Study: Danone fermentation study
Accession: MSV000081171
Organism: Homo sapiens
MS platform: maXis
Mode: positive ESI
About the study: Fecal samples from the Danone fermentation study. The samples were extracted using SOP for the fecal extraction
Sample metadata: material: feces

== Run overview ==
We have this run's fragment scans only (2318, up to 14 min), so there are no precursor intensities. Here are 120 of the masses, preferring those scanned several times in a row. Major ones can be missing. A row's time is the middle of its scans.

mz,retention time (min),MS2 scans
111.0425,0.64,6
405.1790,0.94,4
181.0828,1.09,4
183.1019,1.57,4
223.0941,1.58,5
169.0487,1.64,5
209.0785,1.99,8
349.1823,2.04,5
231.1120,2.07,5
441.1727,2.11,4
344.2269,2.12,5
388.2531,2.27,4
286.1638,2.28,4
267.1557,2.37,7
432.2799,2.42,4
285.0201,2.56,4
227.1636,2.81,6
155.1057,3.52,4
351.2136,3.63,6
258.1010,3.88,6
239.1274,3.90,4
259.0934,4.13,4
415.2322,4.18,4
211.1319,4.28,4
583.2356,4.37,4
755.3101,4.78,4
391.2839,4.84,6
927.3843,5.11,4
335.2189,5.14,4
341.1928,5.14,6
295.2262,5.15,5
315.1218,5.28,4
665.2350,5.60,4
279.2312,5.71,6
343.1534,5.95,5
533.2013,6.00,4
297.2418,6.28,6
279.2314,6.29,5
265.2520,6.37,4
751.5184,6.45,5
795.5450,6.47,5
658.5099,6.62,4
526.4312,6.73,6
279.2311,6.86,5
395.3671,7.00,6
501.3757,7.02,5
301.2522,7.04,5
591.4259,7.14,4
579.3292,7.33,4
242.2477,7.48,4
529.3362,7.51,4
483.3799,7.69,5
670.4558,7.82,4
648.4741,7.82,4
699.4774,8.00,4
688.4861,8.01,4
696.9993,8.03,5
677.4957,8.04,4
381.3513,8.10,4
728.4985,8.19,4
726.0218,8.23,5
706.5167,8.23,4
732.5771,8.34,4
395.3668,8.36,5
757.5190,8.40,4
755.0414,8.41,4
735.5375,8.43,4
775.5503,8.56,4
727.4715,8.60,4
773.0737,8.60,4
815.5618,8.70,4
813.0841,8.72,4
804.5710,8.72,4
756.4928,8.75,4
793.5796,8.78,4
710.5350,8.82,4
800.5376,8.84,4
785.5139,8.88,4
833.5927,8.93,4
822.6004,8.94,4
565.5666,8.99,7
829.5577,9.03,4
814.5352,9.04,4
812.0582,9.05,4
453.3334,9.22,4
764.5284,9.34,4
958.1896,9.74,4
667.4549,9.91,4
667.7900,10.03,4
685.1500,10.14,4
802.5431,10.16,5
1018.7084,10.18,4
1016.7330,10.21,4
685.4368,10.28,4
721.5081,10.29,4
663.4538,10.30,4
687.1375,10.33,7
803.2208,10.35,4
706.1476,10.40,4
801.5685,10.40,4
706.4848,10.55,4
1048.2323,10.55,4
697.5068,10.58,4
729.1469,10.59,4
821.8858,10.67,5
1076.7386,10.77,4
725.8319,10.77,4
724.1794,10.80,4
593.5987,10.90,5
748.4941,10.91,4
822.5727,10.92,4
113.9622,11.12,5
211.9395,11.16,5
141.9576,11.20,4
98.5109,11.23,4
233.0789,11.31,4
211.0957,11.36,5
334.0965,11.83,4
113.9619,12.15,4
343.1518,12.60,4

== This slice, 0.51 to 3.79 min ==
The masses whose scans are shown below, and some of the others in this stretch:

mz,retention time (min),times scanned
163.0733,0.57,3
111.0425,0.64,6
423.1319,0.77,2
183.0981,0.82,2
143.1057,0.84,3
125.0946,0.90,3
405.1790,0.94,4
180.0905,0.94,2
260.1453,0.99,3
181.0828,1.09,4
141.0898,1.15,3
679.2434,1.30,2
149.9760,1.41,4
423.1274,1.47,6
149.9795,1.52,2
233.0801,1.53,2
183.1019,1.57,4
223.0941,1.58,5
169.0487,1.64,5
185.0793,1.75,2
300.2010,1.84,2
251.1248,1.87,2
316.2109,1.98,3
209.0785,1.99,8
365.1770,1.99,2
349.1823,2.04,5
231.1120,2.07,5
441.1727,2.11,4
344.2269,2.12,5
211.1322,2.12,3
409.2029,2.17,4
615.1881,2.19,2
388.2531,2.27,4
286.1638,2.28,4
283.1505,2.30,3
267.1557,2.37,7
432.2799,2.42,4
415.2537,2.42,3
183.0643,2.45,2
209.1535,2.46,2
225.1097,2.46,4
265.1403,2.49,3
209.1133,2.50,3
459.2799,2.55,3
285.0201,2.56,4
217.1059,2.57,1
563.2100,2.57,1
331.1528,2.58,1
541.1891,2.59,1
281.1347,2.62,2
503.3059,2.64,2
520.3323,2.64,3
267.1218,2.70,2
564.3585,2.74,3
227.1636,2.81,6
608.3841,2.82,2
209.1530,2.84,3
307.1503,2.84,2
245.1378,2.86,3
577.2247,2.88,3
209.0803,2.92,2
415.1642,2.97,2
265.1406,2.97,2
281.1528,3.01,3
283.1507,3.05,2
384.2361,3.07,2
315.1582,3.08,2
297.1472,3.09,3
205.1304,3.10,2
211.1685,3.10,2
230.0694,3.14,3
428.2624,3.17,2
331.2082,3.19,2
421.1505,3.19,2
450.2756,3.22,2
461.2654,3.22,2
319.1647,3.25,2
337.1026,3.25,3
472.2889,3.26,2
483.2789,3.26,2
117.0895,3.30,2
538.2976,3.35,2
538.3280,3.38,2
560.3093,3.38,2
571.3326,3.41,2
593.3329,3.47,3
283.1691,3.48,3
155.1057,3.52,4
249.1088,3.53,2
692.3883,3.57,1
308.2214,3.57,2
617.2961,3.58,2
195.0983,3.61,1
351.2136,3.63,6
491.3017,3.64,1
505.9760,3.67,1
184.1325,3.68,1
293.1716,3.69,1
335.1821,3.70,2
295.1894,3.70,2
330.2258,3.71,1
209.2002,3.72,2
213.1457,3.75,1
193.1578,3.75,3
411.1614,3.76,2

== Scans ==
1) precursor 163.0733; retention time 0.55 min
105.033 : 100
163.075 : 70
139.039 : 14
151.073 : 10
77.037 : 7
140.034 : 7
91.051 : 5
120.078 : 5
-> Not annotated.

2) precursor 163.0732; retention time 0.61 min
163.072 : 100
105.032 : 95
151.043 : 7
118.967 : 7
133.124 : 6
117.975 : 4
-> The ion is C8H12NaO2+. A better scan would help confirm this.

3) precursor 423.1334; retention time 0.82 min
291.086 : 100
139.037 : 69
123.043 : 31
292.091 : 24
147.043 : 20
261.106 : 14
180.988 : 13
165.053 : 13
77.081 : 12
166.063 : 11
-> Candidate ion formulas, none certain: C18H23N4O6S+ 0.15.

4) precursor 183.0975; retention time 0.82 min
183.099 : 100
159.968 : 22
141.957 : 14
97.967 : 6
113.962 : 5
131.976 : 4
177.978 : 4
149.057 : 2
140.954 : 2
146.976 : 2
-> Reads as inorganic or metal-containing ion.

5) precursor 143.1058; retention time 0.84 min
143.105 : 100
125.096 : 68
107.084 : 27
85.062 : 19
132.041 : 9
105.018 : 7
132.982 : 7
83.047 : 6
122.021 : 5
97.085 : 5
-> Losses from the precursor: H2O to 125.096, 2 H2O to 107.084.

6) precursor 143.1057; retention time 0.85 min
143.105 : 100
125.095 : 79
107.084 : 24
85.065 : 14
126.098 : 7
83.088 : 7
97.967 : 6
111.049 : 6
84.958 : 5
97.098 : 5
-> Best ion formula, uncertain: C8H15O2+. A better scan would help confirm this.

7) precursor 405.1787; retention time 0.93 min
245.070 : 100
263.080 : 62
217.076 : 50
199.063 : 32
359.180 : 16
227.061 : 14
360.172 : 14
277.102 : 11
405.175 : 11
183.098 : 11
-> Best ion formula, uncertain: C24H25N2O4+. A better scan would help confirm this.
Assigned peaks:
- 277.102 = C22H13+
- 263.080 = C16H11N2O2+
- 245.070 = C16H9N2O+
- 217.076 = C15H9N2+
- 199.063 = C12H9NO2+•

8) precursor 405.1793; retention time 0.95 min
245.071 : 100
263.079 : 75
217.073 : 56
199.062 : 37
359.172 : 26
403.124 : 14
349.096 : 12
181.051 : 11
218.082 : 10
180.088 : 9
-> Best ion formula, uncertain: C24H25N2O4+. A better scan would help confirm this.
Assigned peaks:
- 245.071 = C16H9N2O+
- 217.073 = C12H11NO3+•
- 199.062 = C12H9NO2+•
- 181.051 = C12H7NO+•

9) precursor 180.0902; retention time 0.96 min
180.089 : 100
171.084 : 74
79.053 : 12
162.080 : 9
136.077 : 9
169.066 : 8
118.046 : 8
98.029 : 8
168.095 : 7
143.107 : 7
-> Losses from the precursor: H2O to 162.080.

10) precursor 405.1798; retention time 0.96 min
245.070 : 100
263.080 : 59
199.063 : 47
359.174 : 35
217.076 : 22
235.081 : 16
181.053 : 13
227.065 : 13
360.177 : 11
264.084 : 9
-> Best ion formula, uncertain: C24H25N2O4+. A better scan would help confirm this.
Assigned peaks:
- 359.174 = C23H23N2O2+
- 263.080 = C16H11N2O2+
- 245.070 = C16H9N2O+
- 217.076 = C15H9N2+
- 199.063 = C12H9NO2+•
- 181.053 = C12H7NO+•

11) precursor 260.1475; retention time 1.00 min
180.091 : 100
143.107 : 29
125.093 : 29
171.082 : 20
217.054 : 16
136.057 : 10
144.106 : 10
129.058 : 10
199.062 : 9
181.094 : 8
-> No confident match or formula.

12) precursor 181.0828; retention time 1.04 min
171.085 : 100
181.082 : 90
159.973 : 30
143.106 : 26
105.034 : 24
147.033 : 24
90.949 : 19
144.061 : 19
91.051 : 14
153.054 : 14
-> Best ion formula, uncertain: C8H14NaO3+. This ion alone may not settle the call. Some main peaks are unassigned, so the spectrum may be mixed.

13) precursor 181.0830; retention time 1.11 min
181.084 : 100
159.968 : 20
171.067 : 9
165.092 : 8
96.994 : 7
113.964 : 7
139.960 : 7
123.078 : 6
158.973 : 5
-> Reads as inorganic or metal-containing ion. A better scan would help confirm this.

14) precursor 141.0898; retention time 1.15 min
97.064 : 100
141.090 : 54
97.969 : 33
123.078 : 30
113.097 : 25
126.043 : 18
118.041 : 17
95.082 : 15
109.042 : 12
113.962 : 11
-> Losses from the precursor: H2O to 123.078. Small ions: 113.097 C7H13O+.

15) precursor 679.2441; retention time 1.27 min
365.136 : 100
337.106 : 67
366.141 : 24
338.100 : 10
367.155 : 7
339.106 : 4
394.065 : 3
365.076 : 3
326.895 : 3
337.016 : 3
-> Ion C35H35N8O5S+, likely [M+H]+ of C35H34N8O5S; structure open. A better scan would help confirm this.
Structure candidates for C35H34N8O5S [M+H]+, most likely first:
- [C-]#[N+]C(=Cc1cc2c(s1)-c1ccc(N(C)CCOC(=O)NCc3ccc(COc4nc(N)nc5nc[nH]c45)cc3)cc1C2(C)C)C(=O)OC 20%
- COC(=O)C(C#N)=Cc1cc2c(s1)-c1ccc(N(C)CCOC(=O)NCc3ccc(COc4nc(N)nc5nc[nH]c45)cc3)cc1C2(C)C 9%
- not listed 71%

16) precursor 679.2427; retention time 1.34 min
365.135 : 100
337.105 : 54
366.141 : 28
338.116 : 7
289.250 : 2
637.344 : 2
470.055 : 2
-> Ion C35H35N8O5S+, likely [M+H]+ of C35H34N8O5S; structure open. A better scan would help confirm this.
Structure candidates for C35H34N8O5S [M+H]+, most likely first:
- [C-]#[N+]C(=Cc1cc2c(s1)-c1ccc(N(C)CCOC(=O)NCc3ccc(COc4nc(N)nc5nc[nH]c45)cc3)cc1C2(C)C)C(=O)OC 22%
- COC(=O)C(C#N)=Cc1cc2c(s1)-c1ccc(N(C)CCOC(=O)NCc3ccc(COc4nc(N)nc5nc[nH]c45)cc3)cc1C2(C)C 8%
- not listed 70%

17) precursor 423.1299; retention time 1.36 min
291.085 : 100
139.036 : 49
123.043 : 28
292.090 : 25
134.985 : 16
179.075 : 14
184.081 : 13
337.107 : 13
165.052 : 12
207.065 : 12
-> [M+H]+ of C20H22O10; a weak lead is Oc1ccc(C2Oc3cc(OC4OCC(O)C(O)C4O)cc(O)c3CC2O)cc1O or something close to it.

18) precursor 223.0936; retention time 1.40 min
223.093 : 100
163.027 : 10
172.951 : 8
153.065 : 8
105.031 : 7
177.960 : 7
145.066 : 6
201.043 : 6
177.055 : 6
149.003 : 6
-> Best ion formula, uncertain: C10H16NaO4+. A better scan would help confirm this.

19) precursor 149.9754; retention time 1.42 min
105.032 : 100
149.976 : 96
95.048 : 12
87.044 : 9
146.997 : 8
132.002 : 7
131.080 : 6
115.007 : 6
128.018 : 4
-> Unassigned.

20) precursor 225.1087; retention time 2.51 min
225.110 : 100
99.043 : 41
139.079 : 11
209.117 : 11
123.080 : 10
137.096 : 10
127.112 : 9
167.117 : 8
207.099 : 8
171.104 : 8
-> Best ion formula, uncertain: C10H18NaO4+. A better scan would help confirm this.

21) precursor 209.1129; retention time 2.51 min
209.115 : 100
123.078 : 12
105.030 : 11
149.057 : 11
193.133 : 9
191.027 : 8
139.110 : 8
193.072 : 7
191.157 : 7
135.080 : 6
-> No annotation.

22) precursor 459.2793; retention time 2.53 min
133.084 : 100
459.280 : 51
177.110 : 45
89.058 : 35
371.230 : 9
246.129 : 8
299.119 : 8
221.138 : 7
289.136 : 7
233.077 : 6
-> The ion is C20H43O11+. Some main peaks are unassigned, so the spectrum may be mixed.

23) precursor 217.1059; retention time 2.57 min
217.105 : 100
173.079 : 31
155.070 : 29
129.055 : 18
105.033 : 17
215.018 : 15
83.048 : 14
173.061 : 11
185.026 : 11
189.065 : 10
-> Best ion formula, uncertain: C9H14N4NaO+. A better scan would help confirm this.

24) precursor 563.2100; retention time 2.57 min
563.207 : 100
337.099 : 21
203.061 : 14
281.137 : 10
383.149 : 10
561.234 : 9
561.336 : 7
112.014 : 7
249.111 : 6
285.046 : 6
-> Best ion formula, uncertain: C26H36NaO12+. A better scan would help confirm this.

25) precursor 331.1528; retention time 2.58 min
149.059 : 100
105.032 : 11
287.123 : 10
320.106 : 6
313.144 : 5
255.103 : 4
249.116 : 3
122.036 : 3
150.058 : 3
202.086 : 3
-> Ion C19H23O5+, likely [M+H]+ of C19H22O5; structure open. A better scan would help confirm this.
Assigned peaks:
- 313.144 = C19H21O4+
- 149.059 = C9H9O2+

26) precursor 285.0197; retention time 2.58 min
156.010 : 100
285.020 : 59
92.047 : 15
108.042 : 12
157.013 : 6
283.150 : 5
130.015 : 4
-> Likely Sulfachloropyridazine, Nc1ccc(S(=O)(=O)Nc2ccc(Cl)nn2)cc1 (C10H9ClN4O2S, [M+H]+). Class: Benzene and substituted derivatives. A better scan would help confirm this.
Structure candidates for C10H9ClN4O2S [M+H]+, most likely first:
- Sulfachloropyridazine, Nc1ccc(S(=O)(=O)Nc2ccc(Cl)nn2)cc1 74%
- Sulfaclozine, Nc1ccc(S(=O)(=O)Nc2cncc(Cl)n2)cc1 10%
- not listed 16%
Assigned peaks:
- 285.020 = C10H10ClN4O2S+ (precursor)
- 156.010 = C4H4N4OS+•
- 108.042 = C4H4N4+•

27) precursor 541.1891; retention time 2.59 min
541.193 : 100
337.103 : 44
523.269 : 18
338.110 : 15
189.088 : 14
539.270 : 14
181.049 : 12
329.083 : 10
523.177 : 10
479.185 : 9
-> Losses from the precursor: H2O to 523.177, C8H13NO5 to 338.110.

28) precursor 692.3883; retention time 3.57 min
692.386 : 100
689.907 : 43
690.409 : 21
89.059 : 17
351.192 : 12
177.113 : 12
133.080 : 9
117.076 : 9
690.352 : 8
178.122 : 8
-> Small ions: 89.059 C4H9O2+. Possible markers: 89.059 (polyethylene glycol unit).

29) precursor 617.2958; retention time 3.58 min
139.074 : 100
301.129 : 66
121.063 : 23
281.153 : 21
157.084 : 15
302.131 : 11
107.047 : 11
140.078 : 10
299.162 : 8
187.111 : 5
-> Best ion formula, uncertain: C33H45O11+.
Assigned peaks:
- 301.129 = C14H21O7+
- 299.162 = C19H23O3+
- 281.153 = C19H21O2+
- 187.111 = C13H15O+
- 139.074 = C8H11O2+

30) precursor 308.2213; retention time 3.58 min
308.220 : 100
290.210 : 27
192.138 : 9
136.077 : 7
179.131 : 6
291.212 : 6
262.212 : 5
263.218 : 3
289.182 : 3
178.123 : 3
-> Ion C18H30NO3+, likely [M+H]+ of C18H29NO3; structure open.
Structure candidates for C18H29NO3 [M+H]+, most likely first:
- O=C(O)CC1(CN2CC3(CCCCC3)CC2=O)CCCCC1 31%
- not listed 69%
Assigned peaks:
- 308.220 = C18H30NO3+ (precursor)
- 290.210 = C18H28NO2+
- 192.138 = C12H18NO+
- 179.131 = C11H17NO+•
- 178.123 = C11H16NO+

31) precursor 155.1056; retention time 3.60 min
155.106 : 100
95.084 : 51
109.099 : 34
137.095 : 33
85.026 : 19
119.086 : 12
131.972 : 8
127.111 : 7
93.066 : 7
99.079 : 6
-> Best ion formula, uncertain: C9H15O2+. A better scan would help confirm this.

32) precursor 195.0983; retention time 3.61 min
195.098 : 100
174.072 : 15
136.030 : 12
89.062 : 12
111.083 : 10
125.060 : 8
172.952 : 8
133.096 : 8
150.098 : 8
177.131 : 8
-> Best ion formula, uncertain: C9H16NaO3+. A better scan would help confirm this.

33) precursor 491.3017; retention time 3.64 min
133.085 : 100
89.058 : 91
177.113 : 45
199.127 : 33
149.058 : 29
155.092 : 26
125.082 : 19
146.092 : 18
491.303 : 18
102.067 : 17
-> Small ions: 155.092 C6H11N4O+, 146.092 C5H12N3O2+, 125.082 C5H9N4+.

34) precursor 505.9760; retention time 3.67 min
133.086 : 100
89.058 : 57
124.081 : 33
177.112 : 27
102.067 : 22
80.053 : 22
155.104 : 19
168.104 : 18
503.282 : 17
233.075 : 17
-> Small ions: 133.086 C6H13O3+. Possible markers: 133.086 (polyethylene glycol unit).

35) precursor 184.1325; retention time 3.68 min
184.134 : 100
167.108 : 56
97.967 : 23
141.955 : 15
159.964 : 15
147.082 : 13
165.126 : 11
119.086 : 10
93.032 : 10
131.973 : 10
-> The ion is C10H18NO2+. A better scan would help confirm this.

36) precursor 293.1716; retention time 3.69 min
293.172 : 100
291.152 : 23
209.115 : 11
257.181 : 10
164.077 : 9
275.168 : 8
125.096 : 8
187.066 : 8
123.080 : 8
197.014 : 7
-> Best ion formula, uncertain: C15H26NaO4+. A better scan would help confirm this.

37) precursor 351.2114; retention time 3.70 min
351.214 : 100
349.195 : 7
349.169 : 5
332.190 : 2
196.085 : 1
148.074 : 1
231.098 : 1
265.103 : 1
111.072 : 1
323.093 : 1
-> No annotation.

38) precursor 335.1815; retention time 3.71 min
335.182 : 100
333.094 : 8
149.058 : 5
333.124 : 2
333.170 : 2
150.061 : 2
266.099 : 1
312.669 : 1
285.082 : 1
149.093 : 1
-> Best ion formula, uncertain: C17H28NaO5+. This ion alone may not settle the call.

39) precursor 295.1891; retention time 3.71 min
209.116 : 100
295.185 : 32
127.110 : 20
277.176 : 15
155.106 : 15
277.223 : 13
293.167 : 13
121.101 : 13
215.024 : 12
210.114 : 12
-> The ion is C17H27O4+. A better scan would help confirm this.

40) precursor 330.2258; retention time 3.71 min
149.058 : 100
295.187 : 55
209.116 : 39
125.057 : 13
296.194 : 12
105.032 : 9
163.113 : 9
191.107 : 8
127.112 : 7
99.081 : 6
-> Best ion formula, uncertain: C17H32NO5+. A better scan would help confirm this.

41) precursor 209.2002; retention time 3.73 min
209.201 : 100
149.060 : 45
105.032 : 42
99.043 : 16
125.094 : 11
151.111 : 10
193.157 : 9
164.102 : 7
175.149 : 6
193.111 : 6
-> Best ion formula, uncertain: C13H25N2+. A better scan would help confirm this.

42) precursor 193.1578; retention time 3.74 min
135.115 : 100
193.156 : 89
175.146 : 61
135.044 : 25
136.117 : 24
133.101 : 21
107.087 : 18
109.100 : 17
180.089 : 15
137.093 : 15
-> Losses from the precursor: H2O to 175.146. Small ions: 133.101 C10H13+.

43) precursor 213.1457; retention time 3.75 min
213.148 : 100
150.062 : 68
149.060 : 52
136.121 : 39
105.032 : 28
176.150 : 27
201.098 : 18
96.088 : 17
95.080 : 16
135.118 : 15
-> No annotation.

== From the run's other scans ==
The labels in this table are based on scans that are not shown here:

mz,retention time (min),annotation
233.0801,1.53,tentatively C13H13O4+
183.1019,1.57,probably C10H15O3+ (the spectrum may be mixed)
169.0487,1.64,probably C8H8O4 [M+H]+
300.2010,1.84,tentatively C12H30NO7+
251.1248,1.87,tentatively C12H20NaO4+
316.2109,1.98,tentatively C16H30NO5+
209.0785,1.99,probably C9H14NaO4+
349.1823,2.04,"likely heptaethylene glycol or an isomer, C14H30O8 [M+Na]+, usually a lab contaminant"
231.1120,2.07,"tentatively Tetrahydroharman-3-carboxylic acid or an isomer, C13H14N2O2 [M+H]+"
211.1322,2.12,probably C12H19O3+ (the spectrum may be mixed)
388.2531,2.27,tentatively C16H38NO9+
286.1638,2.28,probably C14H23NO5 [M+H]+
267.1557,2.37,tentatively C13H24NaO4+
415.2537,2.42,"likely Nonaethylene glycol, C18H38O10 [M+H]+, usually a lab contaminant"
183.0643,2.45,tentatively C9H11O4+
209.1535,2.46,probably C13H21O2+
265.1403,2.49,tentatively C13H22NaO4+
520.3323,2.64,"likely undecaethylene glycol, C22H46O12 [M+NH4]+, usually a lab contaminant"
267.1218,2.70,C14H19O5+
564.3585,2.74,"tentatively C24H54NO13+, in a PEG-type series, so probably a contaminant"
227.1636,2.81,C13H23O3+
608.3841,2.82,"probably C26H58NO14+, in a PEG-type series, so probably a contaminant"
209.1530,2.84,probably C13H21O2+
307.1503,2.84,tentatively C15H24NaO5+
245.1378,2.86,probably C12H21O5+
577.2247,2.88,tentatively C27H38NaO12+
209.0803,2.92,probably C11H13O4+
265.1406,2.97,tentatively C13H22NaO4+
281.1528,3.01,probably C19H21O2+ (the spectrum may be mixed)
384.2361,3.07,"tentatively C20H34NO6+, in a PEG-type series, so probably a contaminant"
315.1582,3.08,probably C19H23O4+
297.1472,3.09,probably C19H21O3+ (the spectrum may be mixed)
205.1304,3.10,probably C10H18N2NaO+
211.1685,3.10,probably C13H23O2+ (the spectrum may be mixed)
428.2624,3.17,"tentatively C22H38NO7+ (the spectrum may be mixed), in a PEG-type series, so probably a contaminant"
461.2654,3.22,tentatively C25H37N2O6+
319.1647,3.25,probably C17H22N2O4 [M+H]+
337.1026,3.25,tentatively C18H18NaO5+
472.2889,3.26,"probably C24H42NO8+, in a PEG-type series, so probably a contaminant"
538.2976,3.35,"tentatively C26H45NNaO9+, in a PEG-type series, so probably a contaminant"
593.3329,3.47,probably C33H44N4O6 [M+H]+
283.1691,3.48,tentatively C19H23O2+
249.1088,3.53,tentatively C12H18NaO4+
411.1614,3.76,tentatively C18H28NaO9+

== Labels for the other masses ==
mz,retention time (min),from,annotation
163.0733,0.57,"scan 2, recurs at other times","probably C8H12NaO2+ (perhaps background, or a peak's tail)"
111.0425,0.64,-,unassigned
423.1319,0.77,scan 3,unassigned
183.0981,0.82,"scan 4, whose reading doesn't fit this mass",unassigned
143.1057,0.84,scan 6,tentatively C8H15O2+
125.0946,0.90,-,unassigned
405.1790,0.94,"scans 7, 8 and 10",tentatively C24H25N2O4+
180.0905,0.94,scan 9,unassigned
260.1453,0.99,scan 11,unassigned
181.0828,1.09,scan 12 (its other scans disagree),tentatively C8H14NaO3+ (the spectrum may be mixed)
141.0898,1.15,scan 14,unassigned
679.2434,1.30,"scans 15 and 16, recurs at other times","probably C35H34N8O5S [M+H]+ (perhaps background, or a peak's tail)"
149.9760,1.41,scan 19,unassigned
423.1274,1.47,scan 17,"tentatively Oc1ccc(C2Oc3cc(OC4OCC(O)C(O)C4O)cc(O)c3CC2O)cc1O or an isomer, C20H22O10 [M+H]+"
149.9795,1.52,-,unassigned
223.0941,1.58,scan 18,tentatively C10H16NaO4+
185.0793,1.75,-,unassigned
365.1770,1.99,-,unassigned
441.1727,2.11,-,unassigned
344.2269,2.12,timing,"probably [M+NH4]+ of the molecule that gives 349.1823 (likely heptaethylene glycol or an isomer), usually a lab contaminant"
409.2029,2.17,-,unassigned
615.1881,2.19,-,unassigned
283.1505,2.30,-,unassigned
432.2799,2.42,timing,"probably [M+NH4]+ of the molecule that gives 415.2537 (likely Nonaethylene glycol), usually a lab contaminant"
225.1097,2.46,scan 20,tentatively C10H18NaO4+
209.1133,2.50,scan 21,unassigned
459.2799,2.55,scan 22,"probably C20H43O11+ (the spectrum may be mixed), in a PEG-type series, so probably a contaminant"
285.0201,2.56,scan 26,"likely Sulfachloropyridazine, C10H9ClN4O2S [M+H]+, often an added standard"
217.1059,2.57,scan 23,tentatively C9H14N4NaO+
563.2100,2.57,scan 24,tentatively C26H36NaO12+
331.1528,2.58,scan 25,probably C19H22O5 [M+H]+
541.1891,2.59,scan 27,unassigned
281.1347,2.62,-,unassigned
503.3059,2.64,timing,"probably [M+H]+ of the molecule that gives 520.3323 (likely undecaethylene glycol), usually a lab contaminant"
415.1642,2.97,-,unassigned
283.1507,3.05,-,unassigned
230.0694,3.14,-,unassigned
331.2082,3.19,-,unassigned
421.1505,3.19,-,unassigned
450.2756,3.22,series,"probably a PEG-type polymer or detergent, in a series 44.026 Da apart in neutral mass"
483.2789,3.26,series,"probably a PEG-type polymer or detergent, in a series 44.026 Da apart in neutral mass"
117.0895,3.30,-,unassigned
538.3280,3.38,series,"probably a PEG-type polymer or detergent, in a series 44.026 Da apart in neutral mass"
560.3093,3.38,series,"probably a PEG-type polymer or detergent, in a series 44.026 Da apart in neutral mass"
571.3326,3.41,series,"probably a PEG-type polymer or detergent, in a series 44.026 Da apart in neutral mass"
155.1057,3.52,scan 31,tentatively C9H15O2+
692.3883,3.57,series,"probably a PEG-type polymer or detergent, in a series 44.026 Da apart in neutral mass"
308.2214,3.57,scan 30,probably C18H29NO3 [M+H]+
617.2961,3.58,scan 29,tentatively C33H45O11+
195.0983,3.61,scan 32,tentatively C9H16NaO3+
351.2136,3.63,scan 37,unassigned
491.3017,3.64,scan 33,unassigned
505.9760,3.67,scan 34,unassigned
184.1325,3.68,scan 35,probably C10H18NO2+
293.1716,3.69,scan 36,tentatively C15H26NaO4+
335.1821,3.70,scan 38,tentatively C17H28NaO5+
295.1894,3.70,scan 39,probably C17H27O4+
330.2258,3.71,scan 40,tentatively C17H32NO5+
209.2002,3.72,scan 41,tentatively C13H25N2+
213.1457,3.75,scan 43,unassigned
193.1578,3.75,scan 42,unassigned

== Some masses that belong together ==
- At 2.04 min, 2 masses probably come from one molecule, likely heptaethylene glycol or an isomer (C14H30O8), usually a lab contaminant: 349.1823 [M+Na]+ and 344.2269 [M+NH4]+.
- At 2.42 min, 2 masses probably come from one molecule, likely Nonaethylene glycol (C18H38O10), usually a lab contaminant: 415.2537 [M+H]+ and 432.2799 [M+NH4]+.
- At 2.64 min, 2 masses probably come from one molecule, likely undecaethylene glycol (C22H46O12), usually a lab contaminant: 520.3323 [M+NH4]+ and 503.3059 [M+H]+.